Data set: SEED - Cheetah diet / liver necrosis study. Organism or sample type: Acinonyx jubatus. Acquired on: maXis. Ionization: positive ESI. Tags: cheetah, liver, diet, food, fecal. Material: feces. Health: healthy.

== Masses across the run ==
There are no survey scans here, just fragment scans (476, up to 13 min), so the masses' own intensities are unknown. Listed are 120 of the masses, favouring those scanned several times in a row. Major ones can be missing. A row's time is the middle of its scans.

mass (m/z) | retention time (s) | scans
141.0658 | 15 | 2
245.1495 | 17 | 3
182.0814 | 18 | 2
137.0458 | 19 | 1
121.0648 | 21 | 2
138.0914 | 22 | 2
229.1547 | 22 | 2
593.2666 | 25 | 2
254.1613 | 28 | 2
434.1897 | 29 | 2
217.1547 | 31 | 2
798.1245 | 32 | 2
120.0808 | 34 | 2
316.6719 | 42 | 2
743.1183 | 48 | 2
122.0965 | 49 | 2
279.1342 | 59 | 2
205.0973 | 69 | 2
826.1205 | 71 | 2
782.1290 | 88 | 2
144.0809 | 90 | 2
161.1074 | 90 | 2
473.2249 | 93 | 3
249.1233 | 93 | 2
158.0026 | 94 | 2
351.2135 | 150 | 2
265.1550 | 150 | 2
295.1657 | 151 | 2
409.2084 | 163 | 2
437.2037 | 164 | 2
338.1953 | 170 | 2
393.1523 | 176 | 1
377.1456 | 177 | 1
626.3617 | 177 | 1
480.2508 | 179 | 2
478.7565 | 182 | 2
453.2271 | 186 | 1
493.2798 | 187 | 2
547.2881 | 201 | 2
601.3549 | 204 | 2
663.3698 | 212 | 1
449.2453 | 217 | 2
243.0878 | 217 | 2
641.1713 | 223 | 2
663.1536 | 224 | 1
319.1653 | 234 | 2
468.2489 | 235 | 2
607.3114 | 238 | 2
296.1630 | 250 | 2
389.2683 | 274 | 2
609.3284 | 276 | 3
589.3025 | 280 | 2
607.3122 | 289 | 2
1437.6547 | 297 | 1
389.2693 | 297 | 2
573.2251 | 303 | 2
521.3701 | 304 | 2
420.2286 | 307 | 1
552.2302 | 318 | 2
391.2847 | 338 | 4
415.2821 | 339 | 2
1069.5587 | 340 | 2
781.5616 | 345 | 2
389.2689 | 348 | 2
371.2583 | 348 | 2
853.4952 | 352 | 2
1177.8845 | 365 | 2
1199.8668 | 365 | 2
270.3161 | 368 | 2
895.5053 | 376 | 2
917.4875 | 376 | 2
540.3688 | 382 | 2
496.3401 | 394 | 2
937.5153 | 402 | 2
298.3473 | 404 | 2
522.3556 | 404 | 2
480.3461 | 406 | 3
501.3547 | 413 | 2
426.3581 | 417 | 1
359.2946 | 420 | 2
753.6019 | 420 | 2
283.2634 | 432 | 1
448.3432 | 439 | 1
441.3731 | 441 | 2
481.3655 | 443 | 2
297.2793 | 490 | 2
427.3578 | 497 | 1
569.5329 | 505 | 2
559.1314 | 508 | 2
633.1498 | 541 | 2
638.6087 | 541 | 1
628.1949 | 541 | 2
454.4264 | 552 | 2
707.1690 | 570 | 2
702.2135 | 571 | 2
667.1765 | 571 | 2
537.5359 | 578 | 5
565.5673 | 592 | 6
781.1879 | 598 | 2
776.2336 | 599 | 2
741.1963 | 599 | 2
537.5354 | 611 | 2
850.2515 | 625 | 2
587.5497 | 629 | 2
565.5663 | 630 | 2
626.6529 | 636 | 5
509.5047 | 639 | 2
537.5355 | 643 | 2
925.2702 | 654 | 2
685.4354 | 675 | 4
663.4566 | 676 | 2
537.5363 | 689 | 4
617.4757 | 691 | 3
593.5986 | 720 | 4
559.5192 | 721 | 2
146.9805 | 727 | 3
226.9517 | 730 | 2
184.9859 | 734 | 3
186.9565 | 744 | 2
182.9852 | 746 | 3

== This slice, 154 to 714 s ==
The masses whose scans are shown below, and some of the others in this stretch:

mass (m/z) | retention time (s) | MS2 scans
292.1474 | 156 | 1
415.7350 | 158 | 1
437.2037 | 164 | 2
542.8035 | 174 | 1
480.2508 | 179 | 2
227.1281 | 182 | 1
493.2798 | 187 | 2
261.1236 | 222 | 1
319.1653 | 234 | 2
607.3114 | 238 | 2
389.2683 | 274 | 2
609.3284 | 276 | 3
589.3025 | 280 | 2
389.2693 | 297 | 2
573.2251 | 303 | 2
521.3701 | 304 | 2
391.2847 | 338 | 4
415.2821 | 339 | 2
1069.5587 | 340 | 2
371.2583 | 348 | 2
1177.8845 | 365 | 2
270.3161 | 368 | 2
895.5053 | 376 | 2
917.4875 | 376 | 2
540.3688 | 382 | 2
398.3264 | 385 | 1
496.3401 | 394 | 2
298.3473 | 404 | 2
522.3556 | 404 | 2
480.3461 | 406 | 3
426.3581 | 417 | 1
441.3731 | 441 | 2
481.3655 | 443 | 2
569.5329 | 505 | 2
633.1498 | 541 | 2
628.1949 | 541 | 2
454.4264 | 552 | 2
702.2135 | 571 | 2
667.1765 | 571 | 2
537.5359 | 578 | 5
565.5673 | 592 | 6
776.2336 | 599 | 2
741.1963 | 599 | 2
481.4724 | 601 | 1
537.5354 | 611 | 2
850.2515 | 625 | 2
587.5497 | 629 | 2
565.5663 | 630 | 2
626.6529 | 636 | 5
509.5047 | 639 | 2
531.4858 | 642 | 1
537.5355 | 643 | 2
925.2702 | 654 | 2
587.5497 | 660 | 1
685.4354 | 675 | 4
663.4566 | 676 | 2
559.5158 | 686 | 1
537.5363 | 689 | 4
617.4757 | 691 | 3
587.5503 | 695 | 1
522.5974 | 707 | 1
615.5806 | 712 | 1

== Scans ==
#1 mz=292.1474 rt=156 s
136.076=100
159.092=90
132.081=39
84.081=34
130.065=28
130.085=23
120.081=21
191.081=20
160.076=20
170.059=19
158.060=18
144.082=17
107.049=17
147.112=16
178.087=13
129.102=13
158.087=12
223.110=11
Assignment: Small ions: 159.092 C10H11N2+, 136.076 C8H10NO+, 132.081 C9H10N+, 130.065 C9H8N+, 84.081 C5H10N+.

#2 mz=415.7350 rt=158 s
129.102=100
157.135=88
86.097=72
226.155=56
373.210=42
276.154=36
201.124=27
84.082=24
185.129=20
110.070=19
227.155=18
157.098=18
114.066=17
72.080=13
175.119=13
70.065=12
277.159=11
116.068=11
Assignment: Small ions: 157.098 C7H13N2O2+, 129.102 C6H13N2O+, 114.066 C4H8N3O+, 70.065 C4H8N+.

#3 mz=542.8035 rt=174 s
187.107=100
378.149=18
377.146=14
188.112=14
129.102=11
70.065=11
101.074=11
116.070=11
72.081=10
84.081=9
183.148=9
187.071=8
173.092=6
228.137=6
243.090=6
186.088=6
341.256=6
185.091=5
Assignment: Small ions: 173.092 C7H13N2O3+, 116.070 C5H10NO2+, 84.081 C5H10N+, 72.081 C4H10N+, 70.065 C4H8N+.

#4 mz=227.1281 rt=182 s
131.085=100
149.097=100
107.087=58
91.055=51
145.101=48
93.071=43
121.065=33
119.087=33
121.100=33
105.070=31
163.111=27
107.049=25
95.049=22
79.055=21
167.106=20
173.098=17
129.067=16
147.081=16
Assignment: Losses from the precursor: C2H4O2 to 167.106. Fragments: 149.097 C10H13O+, 145.101 C11H13+, 131.085 C10H11+, 91.055 C7H7+. [M+H]+ of C12H18O4; best candidate, uncertain: 12-hydroxyjasmonic acid, O=C(O)CC1CCC(=O)C1CC=CCCO. Confidence 0.54. Class: Fatty Acyls.
Possible structures for C12H18O4 [M+H]+ (probability):
- 12-hydroxyjasmonic acid, O=C(O)CC1CCC(=O)C1CC=CCCO 0.54
- 4'-hydroxyjasmonic acid, CC(O)C=CCC1C(=O)CCC1CC(=O)O 0.07
- 8-hydroxyjasmonic acid, CCC=CC(O)C1C(=O)CCC1CC(=O)O 0.03
- none of these 0.36

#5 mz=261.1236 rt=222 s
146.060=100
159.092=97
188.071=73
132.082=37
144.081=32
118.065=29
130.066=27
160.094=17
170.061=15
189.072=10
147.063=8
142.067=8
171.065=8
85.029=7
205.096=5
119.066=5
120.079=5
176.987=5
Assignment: Losses from the precursor: C3H9NO2 to 170.061, C5H7NO3 to 132.082. Assigned product ions: 188.071 C11H10NO2+, 159.092 C10H11N2+, 146.060 C9H8NO+, 144.081 C10H10N+, 132.082 C9H10N+, 118.065 C8H8N+. Tentatively 3-(1H-indol-3-yl)-2-(propanoylamino)propanoic acid, CCC(=O)NC(Cc1c[nH]c2ccccc12)C(=O)O or a related isomer (C14H16N2O3, [M+H]+). The candidate was generated in silico. Confidence 0.83. Class: Carboxylic acids and derivatives.

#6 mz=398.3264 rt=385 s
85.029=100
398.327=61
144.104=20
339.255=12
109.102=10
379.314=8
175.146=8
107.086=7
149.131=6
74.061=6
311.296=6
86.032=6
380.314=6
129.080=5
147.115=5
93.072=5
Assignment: The ion is C23H44NO4+. Confidence 0.97. Class: Fatty Acyls. This scan alone may not settle the call.

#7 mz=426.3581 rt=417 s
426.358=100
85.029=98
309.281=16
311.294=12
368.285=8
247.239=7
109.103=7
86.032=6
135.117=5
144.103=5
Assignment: Probably CAR 18:1, C25H48NO4, as [M]+. Confidence 0.73.

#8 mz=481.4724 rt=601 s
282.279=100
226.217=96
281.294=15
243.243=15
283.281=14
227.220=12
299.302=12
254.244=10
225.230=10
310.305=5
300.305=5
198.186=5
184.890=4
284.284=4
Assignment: Tentative formulas, best first: C30H61N2O2+, score 0.41.

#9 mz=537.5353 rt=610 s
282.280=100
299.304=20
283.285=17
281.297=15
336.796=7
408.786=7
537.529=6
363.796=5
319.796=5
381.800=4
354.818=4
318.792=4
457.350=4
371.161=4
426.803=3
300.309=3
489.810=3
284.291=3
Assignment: Tentatively N-[2-(hexadecanoylamino)ethyl]hexadecanamide, CCCCCCCCCCCCCCCC(=O)NCCNC(=O)CCCCCCCCCCCCCCC or a related isomer (C34H68N2O2, [M+H]+). Confidence 0.65. Class: Fatty Acyls.

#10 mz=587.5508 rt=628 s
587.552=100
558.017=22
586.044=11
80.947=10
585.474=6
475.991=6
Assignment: Reads as inorganic or metal-containing ion. This scan alone may not settle the call. Confidence 0.78.

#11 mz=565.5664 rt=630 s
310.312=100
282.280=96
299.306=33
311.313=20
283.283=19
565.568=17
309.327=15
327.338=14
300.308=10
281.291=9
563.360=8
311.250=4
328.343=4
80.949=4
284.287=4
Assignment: Ion formula probably C36H73N2O2+. This spectrum alone may not be enough to confirm it. Confidence 0.83.
Possible structures for C36H72N2O2 [M+H]+ (probability):
- N-[2-(hexadecanoylamino)ethyl]octadecanamide, CCCCCCCCCCCCCCCCCC(=O)NCCNC(=O)CCCCCCCCCCCCCCC 0.11
- CCCCCCCCCCCCCCCC(=O)NCCN(CC)C(=O)CCCCCCCCCCCCCCC (in silico) 0.05
- none of these 0.84

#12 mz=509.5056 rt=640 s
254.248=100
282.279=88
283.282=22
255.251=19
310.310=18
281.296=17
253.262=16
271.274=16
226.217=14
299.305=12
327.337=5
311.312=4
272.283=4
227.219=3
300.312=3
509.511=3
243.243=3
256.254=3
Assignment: Assigned ions: 310.310 C20H40NO+, 282.279 C18H36NO+, 254.248 C16H32NO+. Tentatively N-[2-(tetradecanoylamino)ethyl]hexadecanamide, CCCCCCCCCCCCCCCC(=O)NCCNC(=O)CCCCCCCCCCCCC or a related isomer (C32H64N2O2, [M+H]+). Confidence 0.50. Class: Fatty Acyls.

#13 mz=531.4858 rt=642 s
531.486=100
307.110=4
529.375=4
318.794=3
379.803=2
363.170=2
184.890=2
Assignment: Appears at about the same time as scan 12, and the two masses fit one molecule, C32H64N2O2, as [M+H]+ there and [M+Na]+ here. The ion is then C32H64N2NaO2+.

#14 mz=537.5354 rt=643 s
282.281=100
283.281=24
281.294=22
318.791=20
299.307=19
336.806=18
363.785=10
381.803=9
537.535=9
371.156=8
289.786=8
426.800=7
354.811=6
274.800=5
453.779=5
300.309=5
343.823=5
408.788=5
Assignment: The ion is C34H69N2O2+.

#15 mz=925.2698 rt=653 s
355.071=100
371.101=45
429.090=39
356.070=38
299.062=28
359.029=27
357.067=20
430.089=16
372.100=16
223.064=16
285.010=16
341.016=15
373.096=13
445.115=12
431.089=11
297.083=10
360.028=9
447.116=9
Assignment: Reads as siloxane background ion. Confidence 0.95.

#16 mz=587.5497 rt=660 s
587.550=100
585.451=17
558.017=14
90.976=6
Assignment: Reads as inorganic or metal-containing ion. This scan alone may not settle the call. Confidence 0.78.

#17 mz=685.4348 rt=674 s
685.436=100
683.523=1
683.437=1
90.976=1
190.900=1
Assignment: The ion is C42H63NaO4P+. This ion alone may not settle the call.

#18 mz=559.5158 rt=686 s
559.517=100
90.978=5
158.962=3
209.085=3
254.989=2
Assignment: Reads as inorganic or metal-containing ion. This scan alone may not settle the call. Confidence 0.74.

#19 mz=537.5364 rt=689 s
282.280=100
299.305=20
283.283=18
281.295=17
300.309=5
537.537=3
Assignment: Assigned ions: 299.305 C18H39N2O+, 282.280 C18H36NO+, 281.295 C18H37N2+. Tentatively N-[2-(hexadecanoylamino)ethyl]hexadecanamide, CCCCCCCCCCCCCCCC(=O)NCCNC(=O)CCCCCCCCCCCCCCC or a related isomer (C34H68N2O2, [M+H]+). Confidence 0.68. Class: Fatty Acyls.

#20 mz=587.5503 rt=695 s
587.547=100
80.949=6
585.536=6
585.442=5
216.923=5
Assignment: Reads as inorganic or metal-containing ion. Confidence 0.65.

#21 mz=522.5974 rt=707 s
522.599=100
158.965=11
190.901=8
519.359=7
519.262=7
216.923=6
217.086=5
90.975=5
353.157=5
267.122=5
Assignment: Ion formula probably C36H76N+.

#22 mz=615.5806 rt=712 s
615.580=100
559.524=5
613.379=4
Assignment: Reads as inorganic or metal-containing ion. This scan alone may not settle the call. Confidence 0.78.

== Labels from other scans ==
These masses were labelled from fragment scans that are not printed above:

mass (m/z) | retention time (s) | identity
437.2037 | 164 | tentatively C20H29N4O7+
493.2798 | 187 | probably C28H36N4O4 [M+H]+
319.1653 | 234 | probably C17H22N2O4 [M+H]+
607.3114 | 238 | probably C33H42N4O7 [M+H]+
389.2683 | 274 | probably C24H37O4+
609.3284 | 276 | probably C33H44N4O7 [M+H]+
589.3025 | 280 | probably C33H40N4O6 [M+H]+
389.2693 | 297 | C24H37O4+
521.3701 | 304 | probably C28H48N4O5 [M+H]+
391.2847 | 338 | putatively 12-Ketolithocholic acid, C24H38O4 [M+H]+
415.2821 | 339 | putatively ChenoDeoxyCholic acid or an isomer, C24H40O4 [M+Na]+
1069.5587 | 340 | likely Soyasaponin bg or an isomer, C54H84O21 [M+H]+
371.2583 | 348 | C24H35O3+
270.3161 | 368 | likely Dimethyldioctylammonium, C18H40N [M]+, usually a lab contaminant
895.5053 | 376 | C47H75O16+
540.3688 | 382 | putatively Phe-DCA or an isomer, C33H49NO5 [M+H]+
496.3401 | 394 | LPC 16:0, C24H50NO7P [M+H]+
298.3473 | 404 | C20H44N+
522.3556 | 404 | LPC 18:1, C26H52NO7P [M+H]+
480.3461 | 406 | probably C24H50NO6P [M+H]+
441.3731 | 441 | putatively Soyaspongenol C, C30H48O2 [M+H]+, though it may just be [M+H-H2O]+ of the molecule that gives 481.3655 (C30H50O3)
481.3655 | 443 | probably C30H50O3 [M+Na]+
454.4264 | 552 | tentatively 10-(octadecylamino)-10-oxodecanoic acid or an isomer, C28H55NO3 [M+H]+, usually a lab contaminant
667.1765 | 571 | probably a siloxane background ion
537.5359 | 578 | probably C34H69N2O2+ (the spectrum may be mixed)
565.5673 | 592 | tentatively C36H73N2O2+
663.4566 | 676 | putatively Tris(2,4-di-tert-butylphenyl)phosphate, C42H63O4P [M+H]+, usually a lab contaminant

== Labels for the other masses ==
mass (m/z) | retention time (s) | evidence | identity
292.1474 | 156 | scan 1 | no label
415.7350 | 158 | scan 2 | no label
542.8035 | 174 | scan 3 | no label
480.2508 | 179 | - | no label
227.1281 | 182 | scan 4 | tentatively 12-hydroxyjasmonic acid, C12H18O4 [M+H]+
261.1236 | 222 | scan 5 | tentatively 3-(1H-indol-3-yl)-2-(propanoylamino)propanoic acid or an isomer, C14H16N2O3 [M+H]+
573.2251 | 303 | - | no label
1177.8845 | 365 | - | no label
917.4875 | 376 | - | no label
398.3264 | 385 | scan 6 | probably C23H44NO4+
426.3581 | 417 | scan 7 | likely CAR 18:1, C25H48NO4 [M]+
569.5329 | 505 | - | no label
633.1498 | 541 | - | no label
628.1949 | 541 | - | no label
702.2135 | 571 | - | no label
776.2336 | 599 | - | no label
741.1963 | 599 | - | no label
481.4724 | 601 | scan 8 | no label
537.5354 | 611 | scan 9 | tentatively N-[2-(hexadecanoylamino)ethyl]hexadecanamide or an isomer, C34H68N2O2 [M+H]+, usually a lab contaminant
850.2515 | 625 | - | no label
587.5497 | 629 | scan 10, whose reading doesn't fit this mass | no label
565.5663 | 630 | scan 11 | tentatively C36H73N2O2+
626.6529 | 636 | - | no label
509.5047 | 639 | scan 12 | tentatively N-[2-(tetradecanoylamino)ethyl]hexadecanamide or an isomer, C32H64N2O2 [M+H]+, usually a lab contaminant
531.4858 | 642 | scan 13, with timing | probably [M+Na]+ of the molecule that gives 509.5047 (C32H64N2O2), usually a lab contaminant
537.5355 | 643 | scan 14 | probably C34H69N2O2+
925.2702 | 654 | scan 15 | probably a siloxane background ion
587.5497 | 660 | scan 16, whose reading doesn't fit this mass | no label
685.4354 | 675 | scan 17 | probably C42H63NaO4P+
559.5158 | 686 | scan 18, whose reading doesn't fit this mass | no label
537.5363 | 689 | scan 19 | tentatively N-[2-(hexadecanoylamino)ethyl]hexadecanamide or an isomer, C34H68N2O2 [M+H]+, usually a lab contaminant
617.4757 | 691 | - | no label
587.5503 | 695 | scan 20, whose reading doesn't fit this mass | no label
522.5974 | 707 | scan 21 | tentatively C36H76N+
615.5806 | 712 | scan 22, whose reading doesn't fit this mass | no label

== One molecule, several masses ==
- At 639 s, 2 masses probably come from one molecule, tentatively N-[2-(tetradecanoylamino)ethyl]hexadecanamide or an isomer (C32H64N2O2), usually a lab contaminant: 509.5047 [M+H]+ and 531.4858 [M+Na]+.